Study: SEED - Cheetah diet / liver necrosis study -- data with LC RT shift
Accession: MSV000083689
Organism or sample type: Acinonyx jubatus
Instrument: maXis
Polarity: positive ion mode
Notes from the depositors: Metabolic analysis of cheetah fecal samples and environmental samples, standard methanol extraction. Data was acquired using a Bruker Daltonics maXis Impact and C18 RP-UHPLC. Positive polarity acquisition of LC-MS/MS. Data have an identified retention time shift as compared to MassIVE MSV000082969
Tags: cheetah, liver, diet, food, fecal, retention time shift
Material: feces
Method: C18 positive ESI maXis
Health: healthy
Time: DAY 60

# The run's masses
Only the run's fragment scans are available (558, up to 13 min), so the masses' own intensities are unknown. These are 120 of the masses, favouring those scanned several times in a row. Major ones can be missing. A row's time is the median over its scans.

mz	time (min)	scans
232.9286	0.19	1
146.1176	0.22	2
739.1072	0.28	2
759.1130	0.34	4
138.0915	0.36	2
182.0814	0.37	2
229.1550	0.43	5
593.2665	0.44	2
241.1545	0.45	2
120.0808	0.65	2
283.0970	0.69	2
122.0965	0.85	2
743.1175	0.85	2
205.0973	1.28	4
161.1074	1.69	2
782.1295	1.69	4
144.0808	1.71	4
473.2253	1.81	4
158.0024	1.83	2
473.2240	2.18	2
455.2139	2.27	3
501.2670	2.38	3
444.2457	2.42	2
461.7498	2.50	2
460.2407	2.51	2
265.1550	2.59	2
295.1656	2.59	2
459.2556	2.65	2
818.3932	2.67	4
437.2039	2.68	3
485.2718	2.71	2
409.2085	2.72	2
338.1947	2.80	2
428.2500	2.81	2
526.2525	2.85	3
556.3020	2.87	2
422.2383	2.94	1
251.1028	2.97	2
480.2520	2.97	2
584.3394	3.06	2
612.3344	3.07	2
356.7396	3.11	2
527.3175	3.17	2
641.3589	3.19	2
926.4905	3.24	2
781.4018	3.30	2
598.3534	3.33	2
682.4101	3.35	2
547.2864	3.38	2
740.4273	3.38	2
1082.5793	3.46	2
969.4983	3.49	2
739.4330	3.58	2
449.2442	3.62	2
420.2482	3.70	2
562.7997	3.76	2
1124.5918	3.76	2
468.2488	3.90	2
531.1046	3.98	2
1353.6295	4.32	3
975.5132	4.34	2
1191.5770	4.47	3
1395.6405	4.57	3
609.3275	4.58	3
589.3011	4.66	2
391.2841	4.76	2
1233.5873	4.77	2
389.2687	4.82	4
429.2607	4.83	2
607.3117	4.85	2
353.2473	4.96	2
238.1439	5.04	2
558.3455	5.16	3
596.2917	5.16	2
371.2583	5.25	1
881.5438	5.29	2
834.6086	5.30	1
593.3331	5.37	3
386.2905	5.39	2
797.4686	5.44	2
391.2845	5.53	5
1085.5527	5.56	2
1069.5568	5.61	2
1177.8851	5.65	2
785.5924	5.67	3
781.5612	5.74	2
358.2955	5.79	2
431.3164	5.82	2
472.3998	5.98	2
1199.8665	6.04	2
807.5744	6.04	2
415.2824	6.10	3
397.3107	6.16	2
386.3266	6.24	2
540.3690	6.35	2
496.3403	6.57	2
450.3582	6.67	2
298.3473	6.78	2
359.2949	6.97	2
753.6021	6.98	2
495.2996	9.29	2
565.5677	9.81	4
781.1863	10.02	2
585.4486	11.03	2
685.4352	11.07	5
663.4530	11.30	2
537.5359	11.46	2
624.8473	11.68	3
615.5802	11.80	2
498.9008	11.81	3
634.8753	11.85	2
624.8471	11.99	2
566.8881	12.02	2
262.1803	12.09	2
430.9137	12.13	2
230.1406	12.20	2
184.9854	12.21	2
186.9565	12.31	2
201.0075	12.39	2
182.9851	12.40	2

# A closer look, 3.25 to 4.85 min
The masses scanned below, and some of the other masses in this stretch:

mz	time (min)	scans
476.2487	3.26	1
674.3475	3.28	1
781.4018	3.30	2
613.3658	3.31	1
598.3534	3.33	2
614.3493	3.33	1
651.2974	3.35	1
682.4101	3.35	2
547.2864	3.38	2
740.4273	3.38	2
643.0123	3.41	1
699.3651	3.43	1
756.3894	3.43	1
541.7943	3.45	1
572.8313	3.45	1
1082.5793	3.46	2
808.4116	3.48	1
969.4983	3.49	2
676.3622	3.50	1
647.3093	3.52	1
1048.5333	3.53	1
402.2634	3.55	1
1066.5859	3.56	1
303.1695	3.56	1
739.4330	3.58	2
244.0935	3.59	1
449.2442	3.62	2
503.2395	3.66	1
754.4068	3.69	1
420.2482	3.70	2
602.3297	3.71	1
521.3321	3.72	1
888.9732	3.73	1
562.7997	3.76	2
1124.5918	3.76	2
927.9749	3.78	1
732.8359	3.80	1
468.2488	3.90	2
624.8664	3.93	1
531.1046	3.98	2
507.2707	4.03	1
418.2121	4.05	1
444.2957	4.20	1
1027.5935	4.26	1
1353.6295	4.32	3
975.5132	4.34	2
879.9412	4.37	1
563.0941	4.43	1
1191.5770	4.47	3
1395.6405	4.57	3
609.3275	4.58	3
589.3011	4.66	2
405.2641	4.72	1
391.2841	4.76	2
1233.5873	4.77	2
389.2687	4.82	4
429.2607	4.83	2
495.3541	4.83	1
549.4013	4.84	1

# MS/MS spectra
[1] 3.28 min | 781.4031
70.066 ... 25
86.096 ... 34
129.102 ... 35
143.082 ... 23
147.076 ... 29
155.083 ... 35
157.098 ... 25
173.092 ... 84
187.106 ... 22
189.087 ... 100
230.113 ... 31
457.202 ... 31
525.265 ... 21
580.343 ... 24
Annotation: Fragments with one fitting formula: 173.092 C7H13N2O3+, 157.098 C7H13N2O2+, 143.082 C6H11N2O2+, 86.096 C5H12N+, 70.066 C4H8N+. Possible markers: 86.096 (leucine or isoleucine immonium), 70.066 (proline immonium). No formula scored well. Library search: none.

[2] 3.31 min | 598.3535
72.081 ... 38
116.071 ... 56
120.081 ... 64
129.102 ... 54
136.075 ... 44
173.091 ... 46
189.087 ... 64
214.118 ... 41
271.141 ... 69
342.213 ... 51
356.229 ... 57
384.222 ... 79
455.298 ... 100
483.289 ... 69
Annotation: Ion C27H48N7O8+, likely [M+H]+ of C27H47N7O8; structure open. Estimated probability 0.78.
Peak assignments:
- 455.298 C21H39N6O5+
- 271.141 C11H19N4O4+
- 214.118 C9H16N3O3+
- 189.087 C7H13N2O4+
- 173.091 C7H13N2O3+
- 136.075 C8H10NO+
- 129.102 C6H13N2O+
- 120.081 C8H10N+
- 116.071 C5H10NO2+
- 72.081 C4H10N+

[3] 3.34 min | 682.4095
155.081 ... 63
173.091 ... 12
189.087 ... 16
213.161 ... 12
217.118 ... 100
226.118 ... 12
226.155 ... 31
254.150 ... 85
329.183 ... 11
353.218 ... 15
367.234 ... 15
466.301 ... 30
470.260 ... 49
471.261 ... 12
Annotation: Best ion formula, uncertain: C32H56N7O9+. Estimated probability 0.58.
Peak assignments:
- 470.260 C21H36N5O7+
- 329.183 C14H25N4O5+
- 254.150 C12H20N3O3+
- 226.155 C11H20N3O2+
- 217.118 C9H17N2O4+
- 189.087 C7H13N2O4+
- 173.091 C7H13N2O3+
- 155.081 C7H11N2O2+

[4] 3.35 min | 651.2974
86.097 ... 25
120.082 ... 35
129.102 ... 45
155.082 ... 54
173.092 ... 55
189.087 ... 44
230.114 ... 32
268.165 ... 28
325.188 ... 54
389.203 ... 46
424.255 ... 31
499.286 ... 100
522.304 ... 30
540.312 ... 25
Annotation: Fragments with one fitting formula: 173.092 C7H13N2O3+, 155.082 C7H11N2O2+, 129.102 C6H13N2O+, 86.097 C5H12N+. Possible markers: 86.097 (leucine or isoleucine immonium). No formula scored well. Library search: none.

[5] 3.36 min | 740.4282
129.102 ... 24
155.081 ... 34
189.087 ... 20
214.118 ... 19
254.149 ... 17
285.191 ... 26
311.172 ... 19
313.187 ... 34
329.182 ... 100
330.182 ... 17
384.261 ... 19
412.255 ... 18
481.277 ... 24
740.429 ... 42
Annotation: No formula scored well. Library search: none.

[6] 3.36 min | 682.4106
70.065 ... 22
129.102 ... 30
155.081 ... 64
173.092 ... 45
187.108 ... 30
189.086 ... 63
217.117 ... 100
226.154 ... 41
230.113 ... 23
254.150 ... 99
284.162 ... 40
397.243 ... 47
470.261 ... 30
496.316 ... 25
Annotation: Best ion formula, uncertain: C32H56N7O9+. Estimated probability 0.65.
Peak assignments:
- 496.316 C29H42N3O4+
- 470.261 C21H36N5O7+
- 254.150 C12H20N3O3+
- 230.113 C9H16N3O4+
- 226.154 C9H18N6O+•
- 217.117 C9H17N2O4+
- 189.086 C7H13N2O4+
- 187.108 C8H15N2O3+
- 173.092 C7H13N2O3+
- 155.081 C7H11N2O2+
- 129.102 C6H13N2O+
- 70.065 C4H8N+

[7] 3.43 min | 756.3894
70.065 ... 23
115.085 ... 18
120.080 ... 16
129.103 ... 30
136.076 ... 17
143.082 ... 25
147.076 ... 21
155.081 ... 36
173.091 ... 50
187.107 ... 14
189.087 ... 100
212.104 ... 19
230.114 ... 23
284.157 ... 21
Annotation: Fragments with one fitting formula: 173.091 C7H13N2O3+, 147.076 C5H11N2O3+, 143.082 C6H11N2O2+, 136.076 C8H10NO+, 129.103 C6H13N2O+, 70.065 C4H8N+. Possible markers: 136.076 (tyrosine immonium), 70.065 (proline immonium). No formula scored well. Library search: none.

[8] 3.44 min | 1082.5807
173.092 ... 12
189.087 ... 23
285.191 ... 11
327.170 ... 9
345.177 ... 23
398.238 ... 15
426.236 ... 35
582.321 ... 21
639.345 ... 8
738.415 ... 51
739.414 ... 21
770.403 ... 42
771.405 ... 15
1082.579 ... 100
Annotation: Fragments with one fitting formula: 173.092 C7H13N2O3+. No formula scored well. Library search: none.

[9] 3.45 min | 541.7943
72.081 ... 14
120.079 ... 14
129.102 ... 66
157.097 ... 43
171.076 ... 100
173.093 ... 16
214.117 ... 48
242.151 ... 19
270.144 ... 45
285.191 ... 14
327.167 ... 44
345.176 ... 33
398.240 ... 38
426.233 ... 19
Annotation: Fragments with one fitting formula: 171.076 C7H11N2O3+, 157.097 C7H13N2O2+, 72.081 C4H10N+. No formula scored well. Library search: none.

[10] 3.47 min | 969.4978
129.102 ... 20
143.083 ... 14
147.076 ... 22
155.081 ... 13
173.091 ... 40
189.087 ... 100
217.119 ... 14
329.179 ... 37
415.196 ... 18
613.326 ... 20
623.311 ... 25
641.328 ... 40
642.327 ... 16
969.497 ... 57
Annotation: Fragments with one fitting formula: 129.102 C6H13N2O+. No formula scored well. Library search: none.

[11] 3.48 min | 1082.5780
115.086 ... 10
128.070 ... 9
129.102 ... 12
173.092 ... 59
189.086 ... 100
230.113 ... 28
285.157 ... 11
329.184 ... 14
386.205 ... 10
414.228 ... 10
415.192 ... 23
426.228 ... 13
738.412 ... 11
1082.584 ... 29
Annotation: Fragments with one fitting formula: 173.092 C7H13N2O3+, 129.102 C6H13N2O+, 115.086 C5H11N2O+. No formula scored well. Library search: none.

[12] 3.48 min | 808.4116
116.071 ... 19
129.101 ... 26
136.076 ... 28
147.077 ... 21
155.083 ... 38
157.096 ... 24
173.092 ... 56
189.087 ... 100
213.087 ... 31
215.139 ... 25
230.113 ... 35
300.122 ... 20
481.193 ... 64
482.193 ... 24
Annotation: Fragments with one fitting formula: 147.077 C5H11N2O3+, 116.071 C5H10NO2+. No formula scored well. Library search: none.

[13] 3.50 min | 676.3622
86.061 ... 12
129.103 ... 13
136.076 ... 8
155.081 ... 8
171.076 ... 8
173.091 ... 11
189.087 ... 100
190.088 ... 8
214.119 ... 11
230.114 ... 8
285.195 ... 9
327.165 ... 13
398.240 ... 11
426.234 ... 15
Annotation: Fragments with one fitting formula: 173.091 C7H13N2O3+, 155.081 C7H11N2O2+, 136.076 C8H10NO+, 129.103 C6H13N2O+, 86.061 C4H8NO+. No formula scored well. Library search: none.

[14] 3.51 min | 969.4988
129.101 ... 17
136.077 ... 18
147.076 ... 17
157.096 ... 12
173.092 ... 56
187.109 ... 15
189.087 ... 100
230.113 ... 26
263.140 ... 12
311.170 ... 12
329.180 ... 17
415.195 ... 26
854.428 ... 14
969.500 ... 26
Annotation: Fragments with one fitting formula: 173.092 C7H13N2O3+, 147.076 C5H11N2O3+. No formula scored well. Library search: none.

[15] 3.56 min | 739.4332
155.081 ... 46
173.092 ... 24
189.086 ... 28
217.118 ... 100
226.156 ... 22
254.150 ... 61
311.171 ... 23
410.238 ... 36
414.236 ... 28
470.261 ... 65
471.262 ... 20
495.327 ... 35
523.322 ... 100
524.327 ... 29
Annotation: Best ion formula, uncertain: C32H60N8NaO10+. Another ion of the same compound would help confirm this. Estimated probability 0.59.
Peak assignments:
- 254.150 C12H20N3O3+
- 173.092 C7H13N2O3+
- 155.081 C7H11N2O2+

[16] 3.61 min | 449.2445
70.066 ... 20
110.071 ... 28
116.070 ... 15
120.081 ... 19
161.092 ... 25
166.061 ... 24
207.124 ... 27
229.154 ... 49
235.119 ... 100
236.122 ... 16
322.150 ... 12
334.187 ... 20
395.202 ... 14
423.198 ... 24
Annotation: Likely magnesium adduct ion: MgC17H37N4O8+. Estimated probability 0.81.

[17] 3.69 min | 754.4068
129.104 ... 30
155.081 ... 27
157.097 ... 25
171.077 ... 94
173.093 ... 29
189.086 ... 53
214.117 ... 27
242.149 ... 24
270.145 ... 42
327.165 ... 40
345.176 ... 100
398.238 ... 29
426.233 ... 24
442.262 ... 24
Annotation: Fragments with one fitting formula: 171.077 C7H11N2O3+. No formula scored well. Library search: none.

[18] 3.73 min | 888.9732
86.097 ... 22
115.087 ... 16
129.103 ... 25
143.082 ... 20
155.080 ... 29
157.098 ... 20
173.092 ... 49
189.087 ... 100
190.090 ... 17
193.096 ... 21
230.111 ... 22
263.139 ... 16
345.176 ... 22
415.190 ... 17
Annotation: Fragments with one fitting formula: 173.092 C7H13N2O3+, 143.082 C6H11N2O2+, 115.087 C5H11N2O+. No formula scored well. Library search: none.

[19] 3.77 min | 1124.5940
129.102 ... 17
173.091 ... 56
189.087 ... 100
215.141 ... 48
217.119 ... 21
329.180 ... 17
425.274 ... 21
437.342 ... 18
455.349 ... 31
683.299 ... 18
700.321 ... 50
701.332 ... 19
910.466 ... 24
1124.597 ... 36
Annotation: No formula scored well. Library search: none.

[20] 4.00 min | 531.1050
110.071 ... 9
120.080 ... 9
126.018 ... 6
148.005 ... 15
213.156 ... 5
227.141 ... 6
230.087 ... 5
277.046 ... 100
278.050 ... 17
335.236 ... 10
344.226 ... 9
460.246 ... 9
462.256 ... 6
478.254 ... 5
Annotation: The ion is C30H20NaO8+. This scan alone may not settle the call.

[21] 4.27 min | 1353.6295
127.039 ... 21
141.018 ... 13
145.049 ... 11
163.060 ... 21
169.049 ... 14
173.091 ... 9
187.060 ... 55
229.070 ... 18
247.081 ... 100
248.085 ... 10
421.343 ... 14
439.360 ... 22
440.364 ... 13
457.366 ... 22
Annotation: Ion C63H101O31+, likely [M+H]+ of C63H100O31; structure open. Estimated probability 0.85.
Peak assignments:
- 457.366 C30H49O3+
- 440.364 C30H48O2+•
- 247.081 C10H15O7+
- 229.070 C10H13O6+
- 187.060 C8H11O5+
- 169.049 C8H9O4+
- 163.060 C6H11O5+
- 145.049 C6H9O4+
- 141.018 C6H5O4+
- 127.039 C6H7O3+
Candidates for C63H100O31 [M+H]+, with the chance of each:
- CC(=O)OCC1OC(OC2C(O)COC(OC3C(O)C(C)(C)CC4C5=CCC6C7(C)CCC(OC8OC(C(=O)O)C(O)C(O)C8OC8OC(CO)C(O)C(O)C8OC8OC(CO)C(O)C(O)C8O)C(C)(CO)C7CCC6(C)C5(C)CCC43C)C2O)C(O)C(O)C1OC(C)=O (in silico): 7%
- CC(=O)OCC1OC(OC2C(O)COC(OC3C(O)C(C)(C)CC4C5=CCC6C7(C)CCC(OC8OC(C(=O)O)C(O)C(O)C8OC8OC(CO)C(O)C(O)C8OC8OC(CO)C(O)C(O)C8O)C(C)(CO)C7CCC6(C)C5(C)CCC43C)C2O)C(O)C(OC(C)=O)C1O (in silico): 5%
- none of these: 88%

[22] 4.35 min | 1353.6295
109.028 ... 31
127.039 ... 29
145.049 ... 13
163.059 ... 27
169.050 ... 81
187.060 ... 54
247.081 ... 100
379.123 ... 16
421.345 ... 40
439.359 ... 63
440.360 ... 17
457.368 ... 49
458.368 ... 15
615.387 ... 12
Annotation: Ion C63H101O31+, likely [M+H]+ of C63H100O31; structure open. Estimated probability 0.89. Likely class: Organooxygen compounds.
Peak assignments:
- 457.368 C30H49O3+
- 439.359 C30H47O2+
- 421.345 C30H45O+
- 379.123 C15H23O11+
- 247.081 C10H15O7+
- 187.060 C8H11O5+
- 169.050 C8H9O4+
- 163.059 C6H11O5+
- 145.049 C6H9O4+
- 127.039 C6H7O3+
- 109.028 C6H5O2+
Candidates for C63H100O31 [M+H]+, with the chance of each:
- CC(=O)OCC1OC(OC2C(O)COC(OC3C(O)C(C)(C)CC4C5=CCC6C7(C)CCC(OC8OC(C(=O)O)C(O)C(O)C8OC8OC(CO)C(O)C(O)C8OC8OC(CO)C(O)C(O)C8O)C(C)(CO)C7CCC6(C)C5(C)CCC43C)C2O)C(O)C(O)C1OC(C)=O (in silico): 7%
- CC(=O)OCC1OC(OC2C(O)COC(OC3C(O)C(C)(C)CC4C5=CCC6C7(C)CCC(OC8OC(C(=O)O)C(O)C(O)C8OC8OC(CO)C(O)C(O)C8OC8OC(CO)C(O)C(O)C8O)C(C)(CO)C7CCC6(C)C5(C)CCC43C)C2O)C(O)C(OC(C)=O)C1O (in silico): 5%
- none of these: 88%

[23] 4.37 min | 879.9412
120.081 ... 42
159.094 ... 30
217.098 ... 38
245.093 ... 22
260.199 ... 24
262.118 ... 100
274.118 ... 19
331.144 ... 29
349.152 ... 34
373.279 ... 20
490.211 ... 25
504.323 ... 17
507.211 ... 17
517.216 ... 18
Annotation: Fragments with one fitting formula: 120.081 C8H10N+. Possible markers: 120.081 (phenylalanine immonium). No formula scored well. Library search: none.

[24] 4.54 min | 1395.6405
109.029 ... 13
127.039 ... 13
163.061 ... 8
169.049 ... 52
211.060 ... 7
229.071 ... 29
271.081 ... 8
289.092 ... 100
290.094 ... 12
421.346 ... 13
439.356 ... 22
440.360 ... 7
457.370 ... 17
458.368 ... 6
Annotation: Best ion formula, uncertain: C70H95N10O16S2+. Another ion of the same compound would help confirm this. Estimated probability 0.69.
Peak assignments:
- 169.049 C8H9O4+
- 127.039 C6H7O3+
- 109.029 C6H5O2+

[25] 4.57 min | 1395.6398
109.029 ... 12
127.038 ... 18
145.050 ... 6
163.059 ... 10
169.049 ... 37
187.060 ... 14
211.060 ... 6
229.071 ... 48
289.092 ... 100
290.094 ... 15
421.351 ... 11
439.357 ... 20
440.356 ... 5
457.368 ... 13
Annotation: Best ion formula, uncertain: C70H95N10O16S2+. Another ion of the same compound would help confirm this. Estimated probability 0.70.
Peak assignments:
- 187.060 C8H11O5+
- 169.049 C8H9O4+
- 127.038 C4H5N3O2+•
- 109.029 C6H5O2+

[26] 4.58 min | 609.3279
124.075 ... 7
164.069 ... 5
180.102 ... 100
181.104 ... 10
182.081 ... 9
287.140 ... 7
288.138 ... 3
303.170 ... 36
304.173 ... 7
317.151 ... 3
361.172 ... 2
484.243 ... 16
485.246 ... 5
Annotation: Ion C33H45N4O7+, likely [M+H]+ of C33H44N4O7; structure open. Estimated probability 0.86. Likely class: Tetrapyrroles and derivatives.
Peak assignments:
- 484.243 C26H34N3O6+
- 303.170 C17H23N2O3+
- 287.140 C16H19N2O3+
- 182.081 C9H12NO3+
- 180.102 C10H14NO2+
- 124.075 C7H10NO+

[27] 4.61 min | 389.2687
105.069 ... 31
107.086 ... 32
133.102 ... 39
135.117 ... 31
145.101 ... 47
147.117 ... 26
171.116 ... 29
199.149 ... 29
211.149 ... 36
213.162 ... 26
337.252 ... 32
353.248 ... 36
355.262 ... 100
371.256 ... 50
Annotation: The ion is C24H37O4+.

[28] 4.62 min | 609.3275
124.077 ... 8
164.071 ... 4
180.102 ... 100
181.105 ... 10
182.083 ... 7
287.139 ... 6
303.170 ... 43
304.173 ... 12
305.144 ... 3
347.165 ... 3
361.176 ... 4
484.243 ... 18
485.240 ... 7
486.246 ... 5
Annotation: Ion C33H45N4O7+, likely [M+H]+ of C33H44N4O7; structure open. Estimated probability 0.86. Likely class: Tetrapyrroles and derivatives.
Peak assignments:
- 485.240 C25H33N4O6+
- 484.243 C26H34N3O6+
- 303.170 C17H23N2O3+
- 287.139 C16H19N2O3+
- 180.102 C10H14NO2+
- 164.071 C9H10NO2+

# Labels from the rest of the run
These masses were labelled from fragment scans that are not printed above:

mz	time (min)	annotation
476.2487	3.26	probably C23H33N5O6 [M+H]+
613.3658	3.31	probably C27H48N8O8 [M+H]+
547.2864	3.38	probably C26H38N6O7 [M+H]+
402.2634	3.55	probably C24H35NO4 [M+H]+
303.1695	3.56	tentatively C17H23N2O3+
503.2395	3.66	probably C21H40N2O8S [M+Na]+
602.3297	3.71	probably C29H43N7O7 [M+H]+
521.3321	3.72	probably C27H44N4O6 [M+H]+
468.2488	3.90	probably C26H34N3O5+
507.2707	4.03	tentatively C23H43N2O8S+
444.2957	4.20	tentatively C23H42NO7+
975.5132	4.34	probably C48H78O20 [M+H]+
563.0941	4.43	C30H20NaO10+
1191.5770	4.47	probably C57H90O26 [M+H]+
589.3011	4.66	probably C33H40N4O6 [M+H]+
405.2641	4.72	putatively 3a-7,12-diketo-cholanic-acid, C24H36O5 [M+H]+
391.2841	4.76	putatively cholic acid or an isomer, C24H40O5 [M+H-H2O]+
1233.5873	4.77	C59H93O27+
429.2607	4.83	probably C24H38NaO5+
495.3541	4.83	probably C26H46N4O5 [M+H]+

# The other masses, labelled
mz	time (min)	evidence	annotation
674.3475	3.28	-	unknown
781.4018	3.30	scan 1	unknown
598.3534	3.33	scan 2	probably C27H47N7O8 [M+H]+
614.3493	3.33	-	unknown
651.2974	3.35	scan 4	unknown
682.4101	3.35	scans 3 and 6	tentatively C32H56N7O9+
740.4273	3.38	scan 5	unknown
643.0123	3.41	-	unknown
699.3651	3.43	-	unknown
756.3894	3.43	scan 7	unknown
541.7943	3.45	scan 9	unknown
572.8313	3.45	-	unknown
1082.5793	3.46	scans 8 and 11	unknown
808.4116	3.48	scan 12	unknown
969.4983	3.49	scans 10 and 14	unknown
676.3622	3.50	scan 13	unknown
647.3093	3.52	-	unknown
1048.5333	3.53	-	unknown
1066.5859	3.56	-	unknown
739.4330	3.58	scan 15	tentatively C32H60N8NaO10+
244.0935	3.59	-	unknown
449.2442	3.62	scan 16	probably a magnesium adduct ion
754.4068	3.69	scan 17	unknown
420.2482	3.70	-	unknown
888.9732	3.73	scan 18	unknown
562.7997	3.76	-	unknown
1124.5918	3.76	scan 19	unknown
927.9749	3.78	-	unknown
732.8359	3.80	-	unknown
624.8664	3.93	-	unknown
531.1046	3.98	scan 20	probably C30H20NaO8+
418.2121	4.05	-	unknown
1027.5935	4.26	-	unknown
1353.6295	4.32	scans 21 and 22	probably C63H100O31 [M+H]+
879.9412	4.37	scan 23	unknown
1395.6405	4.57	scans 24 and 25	tentatively C70H95N10O16S2+
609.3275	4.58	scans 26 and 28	probably C33H44N4O7 [M+H]+
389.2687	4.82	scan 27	probably C24H37O4+
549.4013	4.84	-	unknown